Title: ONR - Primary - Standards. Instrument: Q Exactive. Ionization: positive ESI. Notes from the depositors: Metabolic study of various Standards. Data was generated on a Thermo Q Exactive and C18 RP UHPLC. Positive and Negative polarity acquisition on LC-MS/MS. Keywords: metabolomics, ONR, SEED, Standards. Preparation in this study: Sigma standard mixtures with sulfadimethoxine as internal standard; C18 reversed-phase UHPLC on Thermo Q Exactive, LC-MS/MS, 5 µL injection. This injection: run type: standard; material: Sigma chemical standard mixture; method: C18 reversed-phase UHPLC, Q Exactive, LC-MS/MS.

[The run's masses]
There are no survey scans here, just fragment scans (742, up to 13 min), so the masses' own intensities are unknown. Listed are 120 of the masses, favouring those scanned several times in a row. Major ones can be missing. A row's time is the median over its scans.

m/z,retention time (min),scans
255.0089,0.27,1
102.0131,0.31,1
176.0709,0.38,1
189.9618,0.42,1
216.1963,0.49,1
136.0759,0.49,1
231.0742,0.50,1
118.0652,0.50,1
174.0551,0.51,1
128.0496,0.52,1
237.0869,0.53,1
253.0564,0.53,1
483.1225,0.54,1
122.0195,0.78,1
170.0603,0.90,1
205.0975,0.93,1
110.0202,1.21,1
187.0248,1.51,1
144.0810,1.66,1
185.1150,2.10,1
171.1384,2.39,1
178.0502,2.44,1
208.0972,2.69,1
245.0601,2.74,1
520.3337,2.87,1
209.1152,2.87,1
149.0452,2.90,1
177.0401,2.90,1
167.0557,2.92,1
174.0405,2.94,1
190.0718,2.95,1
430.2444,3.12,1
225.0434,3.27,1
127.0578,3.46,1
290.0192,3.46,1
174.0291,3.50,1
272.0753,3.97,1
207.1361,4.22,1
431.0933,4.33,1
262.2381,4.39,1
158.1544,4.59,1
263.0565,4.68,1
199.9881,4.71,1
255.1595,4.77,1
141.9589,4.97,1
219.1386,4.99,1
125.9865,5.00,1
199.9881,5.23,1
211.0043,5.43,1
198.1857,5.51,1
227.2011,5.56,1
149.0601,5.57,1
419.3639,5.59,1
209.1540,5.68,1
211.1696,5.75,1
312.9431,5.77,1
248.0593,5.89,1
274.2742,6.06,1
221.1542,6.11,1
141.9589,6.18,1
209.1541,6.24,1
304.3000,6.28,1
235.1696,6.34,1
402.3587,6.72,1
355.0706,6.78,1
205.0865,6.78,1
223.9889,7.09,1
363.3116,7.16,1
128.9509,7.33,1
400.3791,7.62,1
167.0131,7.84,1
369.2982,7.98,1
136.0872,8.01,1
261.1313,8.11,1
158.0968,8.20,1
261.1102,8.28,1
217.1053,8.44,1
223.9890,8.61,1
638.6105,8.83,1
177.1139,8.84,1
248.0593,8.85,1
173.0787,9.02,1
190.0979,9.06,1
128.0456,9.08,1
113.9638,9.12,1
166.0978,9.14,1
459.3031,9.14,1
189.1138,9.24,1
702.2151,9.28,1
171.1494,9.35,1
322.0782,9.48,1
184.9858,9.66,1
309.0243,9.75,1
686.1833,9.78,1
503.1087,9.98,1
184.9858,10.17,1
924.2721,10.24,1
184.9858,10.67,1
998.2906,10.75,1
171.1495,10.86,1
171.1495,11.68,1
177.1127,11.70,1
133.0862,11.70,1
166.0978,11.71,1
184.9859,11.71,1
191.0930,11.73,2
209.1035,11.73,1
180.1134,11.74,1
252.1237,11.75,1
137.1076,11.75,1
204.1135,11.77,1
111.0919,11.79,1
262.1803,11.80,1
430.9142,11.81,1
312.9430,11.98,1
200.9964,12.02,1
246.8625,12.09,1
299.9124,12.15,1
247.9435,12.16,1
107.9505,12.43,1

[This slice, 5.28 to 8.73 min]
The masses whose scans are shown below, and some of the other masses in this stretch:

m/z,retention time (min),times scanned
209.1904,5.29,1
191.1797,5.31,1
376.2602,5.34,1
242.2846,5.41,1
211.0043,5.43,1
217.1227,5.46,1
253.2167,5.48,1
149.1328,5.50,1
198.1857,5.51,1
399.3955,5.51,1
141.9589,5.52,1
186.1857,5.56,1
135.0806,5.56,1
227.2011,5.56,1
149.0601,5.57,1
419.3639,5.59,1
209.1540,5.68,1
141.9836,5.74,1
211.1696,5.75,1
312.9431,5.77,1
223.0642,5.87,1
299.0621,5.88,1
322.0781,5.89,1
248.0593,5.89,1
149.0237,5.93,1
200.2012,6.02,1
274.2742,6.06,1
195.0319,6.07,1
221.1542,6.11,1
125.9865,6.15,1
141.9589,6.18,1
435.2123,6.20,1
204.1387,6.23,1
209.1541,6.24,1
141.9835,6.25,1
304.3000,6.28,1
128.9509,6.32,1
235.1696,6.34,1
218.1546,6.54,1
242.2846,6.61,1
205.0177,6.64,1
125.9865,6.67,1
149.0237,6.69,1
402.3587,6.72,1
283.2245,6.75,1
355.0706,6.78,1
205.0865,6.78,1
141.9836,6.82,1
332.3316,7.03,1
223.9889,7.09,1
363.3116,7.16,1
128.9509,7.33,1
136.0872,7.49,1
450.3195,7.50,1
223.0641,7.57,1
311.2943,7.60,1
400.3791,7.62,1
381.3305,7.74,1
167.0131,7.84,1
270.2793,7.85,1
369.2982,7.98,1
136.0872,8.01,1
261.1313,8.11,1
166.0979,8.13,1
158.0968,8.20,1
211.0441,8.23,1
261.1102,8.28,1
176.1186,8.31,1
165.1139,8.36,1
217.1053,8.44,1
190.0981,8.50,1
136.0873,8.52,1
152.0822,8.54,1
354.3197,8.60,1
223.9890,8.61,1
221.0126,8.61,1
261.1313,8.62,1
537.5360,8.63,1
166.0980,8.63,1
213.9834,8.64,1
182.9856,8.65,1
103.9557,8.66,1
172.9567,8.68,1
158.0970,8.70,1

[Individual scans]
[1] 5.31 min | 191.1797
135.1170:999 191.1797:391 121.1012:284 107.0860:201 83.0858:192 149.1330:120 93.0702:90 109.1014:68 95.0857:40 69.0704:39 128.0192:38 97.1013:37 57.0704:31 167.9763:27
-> Composition C14H23+; not identified further. Estimated probability 1.00.
Peak assignments:
  191.1797: C14H23+ (precursor)
  149.1330: C11H17+ loss of C3H6
  135.1170: C10H15+ loss of C4H8
  121.1012: C9H13+ loss of C5H10
  109.1014: C8H13+ loss of C6H10
  107.0860: C8H11+ loss of C6H12
  93.0702: C7H9+ loss of C7H14
  83.0858: C6H11+

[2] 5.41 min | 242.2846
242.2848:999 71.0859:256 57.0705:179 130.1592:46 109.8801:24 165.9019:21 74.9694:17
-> Composition C16H36N+; not identified further. Estimated probability 1.00. Class: Organonitrogen compounds.
Peak assignments:
  242.2848: C16H36N+ (precursor)
  130.1592: C8H20N+
  71.0859: C5H11+
  57.0705: C4H9+

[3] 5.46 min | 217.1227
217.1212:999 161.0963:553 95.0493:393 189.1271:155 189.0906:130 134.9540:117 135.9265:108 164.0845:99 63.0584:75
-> Composition C14H17O2+; not identified further. Estimated probability 0.99.
Peak assignments:
  217.1212: C14H17O2+ (precursor)
  189.1271: C13H17O+ loss of CO
  189.0906: C12H13O2+ loss of C2H4
  161.0963: C11H13O+ loss of C3H4O
  95.0493: C6H7O+

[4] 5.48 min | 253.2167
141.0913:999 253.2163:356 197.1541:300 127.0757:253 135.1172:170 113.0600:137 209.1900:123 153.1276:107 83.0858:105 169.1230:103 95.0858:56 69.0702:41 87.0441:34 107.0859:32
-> Composition C16H29O2+; not identified further. Estimated probability 0.99.
Peak assignments:
  253.2163: C16H29O2+ (precursor)
  209.1900: C14H25O+ loss of C2H4O
  197.1541: C12H21O2+ loss of C4H8
  169.1230: C10H17O2+ loss of C6H12
  153.1276: C10H17O+
  141.0913: C8H13O2+
  135.1172: C10H15+
  127.0757: C7H11O2+
  113.0600: C6H9O2+
  95.0858: C7H11+
  83.0858: C6H11+
  69.0702: C5H9+

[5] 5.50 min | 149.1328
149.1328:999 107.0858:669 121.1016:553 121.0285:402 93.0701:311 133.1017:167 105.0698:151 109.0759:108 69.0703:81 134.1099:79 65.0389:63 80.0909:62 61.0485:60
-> Composition C11H17+; not identified further. Estimated probability 1.00.
Peak assignments:
  149.1328: C11H17+ (precursor)
  134.1099: C10H14+•
  133.1017: C10H13+ loss of CH4
  121.1016: C9H13+ loss of C2H4
  107.0858: C8H11+ loss of C3H6
  105.0698: C8H9+ loss of C3H8
  93.0701: C7H9+ loss of C4H8
  69.0703: C5H9+ loss of C6H8
  65.0389: C5H5+ loss of C6H12

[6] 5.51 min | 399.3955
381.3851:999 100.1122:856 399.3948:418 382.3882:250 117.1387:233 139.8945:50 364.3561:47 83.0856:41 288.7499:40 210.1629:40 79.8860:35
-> Likely formula C24H50N2O2 ([M+H]+, ion C24H51N2O2+). Estimated probability 0.99. Class: Fatty Acyls.
Peak assignments:
  399.3948: C24H51N2O2+ (precursor)
  381.3851: C24H49N2O+ loss of H2O
  117.1387: C6H17N2+
  100.1122: C6H14N+
  83.0856: C6H11+

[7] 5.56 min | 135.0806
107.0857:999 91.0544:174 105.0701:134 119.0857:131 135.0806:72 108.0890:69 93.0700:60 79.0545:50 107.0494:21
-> Likely formula C9H10O ([M+H]+, ion C9H11O+). Estimated probability 0.88. Class: Benzene and substituted derivatives.
Ranked candidates for C9H10O [M+H]+:
  0.15 3,4-Dimethylbenzaldehyde, Cc1ccc(C=O)cc1C
  0.07 2,4-Dimethylbenzaldehyde, Cc1ccc(C=O)c(C)c1
  0.04 3,5-Dimethylbenzaldehyde, Cc1cc(C)cc(C=O)c1
  0.74 other
Peak assignments:
  135.0806: C9H11O+ (precursor)
  107.0857: C8H11+ loss of CO
  105.0701: C8H9+ loss of CH2O
  93.0700: C7H9+ loss of C2H2O
  91.0544: C7H7+ loss of C2H4O
  79.0545: C6H7+ loss of C3H4O

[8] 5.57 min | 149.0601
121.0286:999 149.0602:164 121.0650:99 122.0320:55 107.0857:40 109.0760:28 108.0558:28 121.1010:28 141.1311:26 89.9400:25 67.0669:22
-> Best ion formula, uncertain: C9H9O2+. The call may need more than this one scan. Estimated probability 0.84.
Peak assignments:
  149.0602: C9H9O2+ (precursor)
  121.0650: C8H9O+ loss of CO
  121.0286: C7H5O2+ loss of C2H4

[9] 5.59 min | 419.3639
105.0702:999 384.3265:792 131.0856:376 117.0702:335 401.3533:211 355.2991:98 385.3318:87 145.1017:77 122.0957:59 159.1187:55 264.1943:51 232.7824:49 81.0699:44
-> Likely formula C26H46N2O2 ([M+H]+, ion C26H47N2O2+). Estimated probability 0.84.
Peak assignments:
  401.3533: C26H45N2O+ loss of H2O
  384.3265: C26H42NO+ loss of H2O + NH3
  355.2991: C25H39O+
  145.1017: C11H13+
  131.0856: C10H11+
  122.0957: C8H12N+
  117.0702: C9H9+
  105.0702: C8H9+
  81.0699: C6H9+

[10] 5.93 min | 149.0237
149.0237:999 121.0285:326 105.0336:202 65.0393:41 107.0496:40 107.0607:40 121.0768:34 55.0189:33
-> Composition C8H5O3+; not identified further. Estimated probability 1.00.
Peak assignments:
  149.0237: C8H5O3+ (precursor)
  121.0285: C7H5O2+ loss of CO
  105.0336: C7H5O+ loss of CO2
  65.0393: C5H5+ loss of C3O3

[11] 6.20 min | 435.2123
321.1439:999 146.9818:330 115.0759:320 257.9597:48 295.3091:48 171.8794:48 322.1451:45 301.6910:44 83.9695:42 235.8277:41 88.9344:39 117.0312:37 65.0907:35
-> Likely formula C18H37O8P ([M+Na]+, ion C18H37NaO8P+). Estimated probability 0.95. Class: Organic phosphoric acids and derivatives.
Ranked candidates for C18H37O8P [M+Na]+:
  0.11 bis(2-butoxyethyl) 2-(4-oxobutoxy)ethyl phosphate, CCCCOCCOP(=O)(OCCOCCCC)OCCOCCCC=O
  0.08 CCCCOCCOP(=O)(OCCOCCCC)OCCOC(=O)CCC (in silico)
  0.03 CCCCOCCOP(=O)(OCCOCCCC)OCCOC(=O)C(C)C (in silico)
  0.78 other
Peak assignments:
  321.1439: C12H27NaO6P+
  146.9818: C2H5NaO4P+
  115.0759: C6H11O2+

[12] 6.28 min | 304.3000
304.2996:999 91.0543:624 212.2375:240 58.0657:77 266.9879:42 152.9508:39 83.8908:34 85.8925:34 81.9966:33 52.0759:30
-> Benzododecinium, CCCCCCCCCCCC[N+](C)(C)Cc1ccccc1 or a close isomer (C21H38N, [M]+). Estimated probability 0.95. Class: Benzene and substituted derivatives.
Peak assignments:
  304.2996: C21H38N+ (precursor)
  212.2375: C14H30N+ loss of C7H8
  91.0543: C7H7+
  58.0657: C3H8N+

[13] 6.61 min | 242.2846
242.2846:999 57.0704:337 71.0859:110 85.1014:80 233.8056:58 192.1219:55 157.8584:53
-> Composition C16H36N+; not identified further. Estimated probability 1.00. Class: Organonitrogen compounds.
Peak assignments:
  242.2846: C16H36N+ (precursor)
  85.1014: C6H13+
  71.0859: C5H11+
  57.0704: C4H9+

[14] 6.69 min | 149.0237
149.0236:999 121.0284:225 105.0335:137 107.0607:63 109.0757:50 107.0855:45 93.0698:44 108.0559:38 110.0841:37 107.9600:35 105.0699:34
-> Composition C8H5O3+; not identified further. Estimated probability 0.98.
Peak assignments:
  149.0236: C8H5O3+ (precursor)
  121.0284: C7H5O2+ loss of CO
  105.0335: C7H5O+ loss of CO2

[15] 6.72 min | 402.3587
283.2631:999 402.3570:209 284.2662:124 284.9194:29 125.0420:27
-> Composition C23H48NO4+; not identified further. Estimated probability 0.98.
Peak assignments:
  402.3570: C23H48NO4+ (precursor)
  283.2631: C18H35O2+

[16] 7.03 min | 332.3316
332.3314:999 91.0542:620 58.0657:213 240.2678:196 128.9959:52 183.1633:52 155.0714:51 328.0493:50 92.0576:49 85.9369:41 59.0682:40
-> Benzyl-dimethyl-tetradecylammonium, CCCCCCCCCCCCCC[N+](C)(C)Cc1ccccc1 or a close isomer (C23H42N, [M]+). Estimated probability 0.94. Class: Benzene and substituted derivatives.
Peak assignments:
  332.3314: C23H42N+ (precursor)
  91.0542: C7H7+
  58.0657: C3H8N+

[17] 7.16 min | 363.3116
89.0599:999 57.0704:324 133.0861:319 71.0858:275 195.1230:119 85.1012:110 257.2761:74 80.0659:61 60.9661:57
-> [M+H]+ of C20H42O5. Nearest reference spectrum 3,6,9,12-Tetraoxatetracosan-1-ol, O(CCO)CCOCCOCCOCCCCCCCCCCCC; the fit is partial, so an isomer is as likely. The spectrum does not place double bonds or branches.
Peak assignments:
  195.1230: C8H19O5+
  85.1012: C6H13+
  71.0858: C5H11+
  57.0704: C4H9+

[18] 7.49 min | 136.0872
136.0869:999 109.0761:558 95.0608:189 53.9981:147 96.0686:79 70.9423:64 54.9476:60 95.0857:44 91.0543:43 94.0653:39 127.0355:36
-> Composition C7H10N3+; not identified further. Estimated probability 1.00.
Peak assignments:
  136.0869: C7H10N3+ (precursor)
  109.0761: C6H9N2+ loss of HCN
  95.0608: C5H7N2+ loss of C2H3N
  94.0653: C6H8N+ loss of CH2N2

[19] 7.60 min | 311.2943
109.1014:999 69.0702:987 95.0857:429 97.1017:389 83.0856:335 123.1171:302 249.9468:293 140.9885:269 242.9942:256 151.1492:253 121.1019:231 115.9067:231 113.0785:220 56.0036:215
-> Composition C20H39O2+; not identified further. Estimated probability 0.95.
Peak assignments:
  151.1492: C11H19+
  123.1171: C9H15+
  121.1019: C9H13+
  109.1014: C8H13+
  97.1017: C7H13+
  95.0857: C7H11+
  83.0856: C6H11+
  69.0702: C5H9+

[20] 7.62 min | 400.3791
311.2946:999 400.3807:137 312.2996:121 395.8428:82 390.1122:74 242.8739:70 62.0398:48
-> Composition C24H50NO3+; not identified further. Estimated probability 0.90.
Peak assignments:
  400.3807: C24H50NO3+ (precursor)
  311.2946: C20H39O2+ loss of C4H11NO

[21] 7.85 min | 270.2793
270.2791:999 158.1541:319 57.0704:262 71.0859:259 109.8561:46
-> Likely formula C17H35NO ([M+H]+, ion C17H36NO+). Estimated probability 0.97.
Ranked candidates for C17H35NO [M+H]+:
  0.28 N,N-bis(2-ethylhexyl)formamide, CCCCC(CC)CN(C=O)CC(CC)CCCC
  0.06 N,N-dioctylformamide, CCCCCCCCN(C=O)CCCCCCCC
  0.04 N-octylnonanamide, CCCCCCCCNC(=O)CCCCCCCC
  0.62 other
Peak assignments:
  270.2791: C17H36NO+ (precursor)
  158.1541: C9H20NO+
  71.0859: C5H11+
  57.0704: C4H9+

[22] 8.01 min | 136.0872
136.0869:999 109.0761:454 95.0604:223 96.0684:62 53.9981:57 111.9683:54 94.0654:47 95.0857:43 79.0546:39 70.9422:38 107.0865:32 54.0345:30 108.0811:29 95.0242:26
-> Composition C7H10N3+; not identified further. Estimated probability 1.00.
Peak assignments:
  136.0869: C7H10N3+ (precursor)
  109.0761: C6H9N2+ loss of HCN
  95.0604: C5H7N2+ loss of C2H3N
  94.0654: C6H8N+ loss of CH2N2
  79.0546: C6H7+ loss of CH3N3
  54.0345: C3H4N+ loss of C4H6N2

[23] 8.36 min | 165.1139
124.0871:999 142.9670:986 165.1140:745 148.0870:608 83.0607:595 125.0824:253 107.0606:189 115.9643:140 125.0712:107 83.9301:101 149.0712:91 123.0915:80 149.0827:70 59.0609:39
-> Composition C8H13N4+; not identified further. Estimated probability 1.00.
Peak assignments:
  165.1140: C8H13N4+ (precursor)
  149.0827: C7H9N4+ loss of CH4
  148.0870: C8H10N3+ loss of NH3
  125.0824: C5H9N4+ loss of C3H4
  124.0871: C6H10N3+ loss of C2H3N
  123.0915: C7H11N2+ loss of CH2N2
  107.0606: C6H7N2+ loss of C2H6N2
  83.0607: C4H7N2+ loss of C4H6N2

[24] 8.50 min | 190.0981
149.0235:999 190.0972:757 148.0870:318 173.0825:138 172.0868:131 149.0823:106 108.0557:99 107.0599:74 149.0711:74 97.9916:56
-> Likely formula C10H11N3O ([M+H]+, ion C10H12N3O+).

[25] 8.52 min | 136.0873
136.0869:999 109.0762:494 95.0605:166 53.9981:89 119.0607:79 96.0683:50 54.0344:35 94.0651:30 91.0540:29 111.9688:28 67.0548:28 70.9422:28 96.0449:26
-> Composition C7H10N3+; not identified further. Estimated probability 1.00.
Peak assignments:
  136.0869: C7H10N3+ (precursor)
  119.0607: C7H7N2+ loss of NH3
  109.0762: C6H9N2+ loss of HCN
  95.0605: C5H7N2+ loss of C2H3N
  94.0651: C6H8N+ loss of CH2N2
  67.0548: C5H7+ loss of C2H3N3
  54.0344: C3H4N+ loss of C4H6N2

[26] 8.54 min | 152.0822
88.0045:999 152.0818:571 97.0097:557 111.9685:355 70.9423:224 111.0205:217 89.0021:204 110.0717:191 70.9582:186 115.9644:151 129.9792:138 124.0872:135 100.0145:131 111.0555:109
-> Best ion formula, uncertain: C7H10N3O+.

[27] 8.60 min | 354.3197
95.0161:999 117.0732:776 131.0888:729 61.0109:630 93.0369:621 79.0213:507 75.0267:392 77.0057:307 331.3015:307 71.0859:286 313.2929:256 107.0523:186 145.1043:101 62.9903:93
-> No confident formula. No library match.

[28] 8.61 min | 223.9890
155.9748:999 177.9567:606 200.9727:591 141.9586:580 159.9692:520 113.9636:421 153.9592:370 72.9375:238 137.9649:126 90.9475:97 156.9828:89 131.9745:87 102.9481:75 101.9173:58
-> Likely inorganic or metal-containing ion. Estimated probability 0.80.

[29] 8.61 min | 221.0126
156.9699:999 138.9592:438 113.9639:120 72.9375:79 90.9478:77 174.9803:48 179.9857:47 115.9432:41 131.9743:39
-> Likely inorganic or metal-containing ion. Estimated probability 0.80.

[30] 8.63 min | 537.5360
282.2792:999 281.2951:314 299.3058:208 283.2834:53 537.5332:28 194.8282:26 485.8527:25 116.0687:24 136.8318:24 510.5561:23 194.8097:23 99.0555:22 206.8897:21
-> Tentatively N-[2-(hexadecanoylamino)ethyl]hexadecanamide, CCCCCCCCCCCCCCCC(=O)NCCNC(=O)CCCCCCCCCCCCCCC or a related isomer (C34H68N2O2, [M+H]+). Estimated probability 0.67. Class: Fatty Acyls.
Peak assignments:
  537.5332: C34H69N2O2+ (precursor)
  299.3058: C18H39N2O+
  282.2792: C18H36NO+
  281.2951: C18H37N2+

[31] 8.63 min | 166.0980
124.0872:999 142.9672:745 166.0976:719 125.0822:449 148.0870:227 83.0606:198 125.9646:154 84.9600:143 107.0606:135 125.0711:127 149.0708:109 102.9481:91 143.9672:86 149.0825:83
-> Likely formula C8H11N3O ([M+H]+, ion C8H12N3O+). Estimated probability 0.80.
Peak assignments:
  166.0976: C8H12N3O+ (precursor)
  149.0708: C8H9N2O+ loss of NH3
  148.0870: C8H10N3+ loss of H2O
  125.0711: C6H9N2O+ loss of C2H3N
  124.0872: C6H10N3+ loss of C2H2O
  107.0606: C6H7N2+ loss of C2H5NO
  83.0606: C4H7N2+ loss of C4H5NO

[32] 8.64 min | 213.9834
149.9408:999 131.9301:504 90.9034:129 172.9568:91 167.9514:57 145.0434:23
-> Likely inorganic or metal-containing ion. Estimated probability 0.80.

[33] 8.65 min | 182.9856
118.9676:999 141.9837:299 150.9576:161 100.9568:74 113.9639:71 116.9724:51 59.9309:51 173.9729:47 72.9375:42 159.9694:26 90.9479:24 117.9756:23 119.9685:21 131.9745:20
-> Likely inorganic or metal-containing ion. Estimated probability 0.80.

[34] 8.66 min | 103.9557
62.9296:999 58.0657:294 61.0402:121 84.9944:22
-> Likely inorganic or metal-containing ion. A better scan would help confirm this. Estimated probability 0.78.

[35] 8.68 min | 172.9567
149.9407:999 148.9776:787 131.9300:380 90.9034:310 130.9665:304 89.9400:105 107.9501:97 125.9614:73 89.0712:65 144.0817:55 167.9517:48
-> Likely inorganic or metal-containing ion. Estimated probability 0.80.

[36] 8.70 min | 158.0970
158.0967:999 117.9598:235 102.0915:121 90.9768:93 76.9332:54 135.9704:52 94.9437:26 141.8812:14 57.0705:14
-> Likely inorganic or metal-containing ion. A better scan would help confirm this. Estimated probability 0.78.

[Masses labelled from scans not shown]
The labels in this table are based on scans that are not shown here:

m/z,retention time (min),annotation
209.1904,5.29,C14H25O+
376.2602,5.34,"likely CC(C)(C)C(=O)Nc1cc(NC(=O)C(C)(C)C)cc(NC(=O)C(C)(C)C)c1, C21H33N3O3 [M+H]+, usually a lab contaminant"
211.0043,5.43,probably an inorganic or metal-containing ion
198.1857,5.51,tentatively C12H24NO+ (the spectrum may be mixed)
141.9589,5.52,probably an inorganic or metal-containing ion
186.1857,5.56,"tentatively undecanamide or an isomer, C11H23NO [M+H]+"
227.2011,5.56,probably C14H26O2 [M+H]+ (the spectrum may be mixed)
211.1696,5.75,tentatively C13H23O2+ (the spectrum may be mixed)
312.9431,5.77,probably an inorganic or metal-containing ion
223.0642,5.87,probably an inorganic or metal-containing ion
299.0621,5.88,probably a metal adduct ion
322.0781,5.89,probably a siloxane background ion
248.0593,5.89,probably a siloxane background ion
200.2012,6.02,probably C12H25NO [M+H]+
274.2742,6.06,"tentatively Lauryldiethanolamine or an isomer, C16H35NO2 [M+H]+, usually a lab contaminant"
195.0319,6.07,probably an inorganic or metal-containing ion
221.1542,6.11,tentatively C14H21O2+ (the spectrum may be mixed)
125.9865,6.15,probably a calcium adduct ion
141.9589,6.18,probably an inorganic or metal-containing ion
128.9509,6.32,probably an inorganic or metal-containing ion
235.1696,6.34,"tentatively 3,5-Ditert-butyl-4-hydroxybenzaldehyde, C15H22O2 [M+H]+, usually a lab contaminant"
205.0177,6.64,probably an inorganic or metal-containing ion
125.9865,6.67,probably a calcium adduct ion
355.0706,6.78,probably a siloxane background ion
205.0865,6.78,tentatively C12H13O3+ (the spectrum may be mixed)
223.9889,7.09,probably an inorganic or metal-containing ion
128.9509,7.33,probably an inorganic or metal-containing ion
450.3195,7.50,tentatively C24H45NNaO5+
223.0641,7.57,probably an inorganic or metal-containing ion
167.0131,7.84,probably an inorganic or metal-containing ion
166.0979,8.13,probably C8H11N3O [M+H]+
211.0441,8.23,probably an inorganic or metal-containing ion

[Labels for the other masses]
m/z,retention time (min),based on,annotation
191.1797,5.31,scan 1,C14H23+
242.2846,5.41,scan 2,C16H36N+
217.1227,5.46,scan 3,C14H17O2+
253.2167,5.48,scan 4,C16H29O2+
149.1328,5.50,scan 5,C11H17+
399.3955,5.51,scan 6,probably C24H50N2O2 [M+H]+
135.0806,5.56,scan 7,probably C9H10O [M+H]+
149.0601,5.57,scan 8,tentatively C9H9O2+
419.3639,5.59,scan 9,probably C26H46N2O2 [M+H]+
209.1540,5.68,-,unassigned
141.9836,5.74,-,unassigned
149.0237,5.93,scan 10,C8H5O3+
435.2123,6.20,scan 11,probably C18H37O8P [M+Na]+
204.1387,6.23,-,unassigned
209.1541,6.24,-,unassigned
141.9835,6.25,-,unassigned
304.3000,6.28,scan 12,"Benzododecinium or an isomer, C21H38N [M]+, usually a lab contaminant"
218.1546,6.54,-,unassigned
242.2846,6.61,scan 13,C16H36N+
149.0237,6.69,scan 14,C8H5O3+
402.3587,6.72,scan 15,C23H48NO4+
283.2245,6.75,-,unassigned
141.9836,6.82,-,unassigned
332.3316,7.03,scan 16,"Benzyl-dimethyl-tetradecylammonium or an isomer, C23H42N [M]+, usually a lab contaminant"
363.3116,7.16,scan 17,"tentatively 3,6,9,12-Tetraoxatetracosan-1-ol or an isomer, C20H42O5 [M+H]+, usually a lab contaminant"
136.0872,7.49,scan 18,C7H10N3+
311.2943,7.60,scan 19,C20H39O2+
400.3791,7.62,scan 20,C24H50NO3+
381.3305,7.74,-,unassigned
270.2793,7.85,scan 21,probably C17H35NO [M+H]+
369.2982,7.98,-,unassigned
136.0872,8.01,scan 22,C7H10N3+
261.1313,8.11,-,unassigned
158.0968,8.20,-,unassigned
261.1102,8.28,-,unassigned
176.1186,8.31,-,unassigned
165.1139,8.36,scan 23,C8H13N4+
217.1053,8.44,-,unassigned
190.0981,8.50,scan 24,probably C10H11N3O [M+H]+
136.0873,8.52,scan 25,C7H10N3+
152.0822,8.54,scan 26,tentatively C7H10N3O+
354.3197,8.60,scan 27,unassigned
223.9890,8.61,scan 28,probably an inorganic or metal-containing ion
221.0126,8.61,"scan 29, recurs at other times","probably an inorganic or metal-containing ion (perhaps background, or a peak's tail)"
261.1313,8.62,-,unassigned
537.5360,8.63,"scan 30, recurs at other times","tentatively N-[2-(hexadecanoylamino)ethyl]hexadecanamide or an isomer, C34H68N2O2 [M+H]+, usually a lab contaminant (perhaps background, or a peak's tail)"
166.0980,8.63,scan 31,probably C8H11N3O [M+H]+
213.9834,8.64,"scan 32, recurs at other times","probably an inorganic or metal-containing ion (perhaps background, or a peak's tail)"
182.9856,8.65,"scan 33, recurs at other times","probably an inorganic or metal-containing ion (perhaps background, or a peak's tail)"
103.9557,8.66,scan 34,probably an inorganic or metal-containing ion
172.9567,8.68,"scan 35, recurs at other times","probably an inorganic or metal-containing ion (perhaps background, or a peak's tail)"
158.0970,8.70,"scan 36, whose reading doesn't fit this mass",unassigned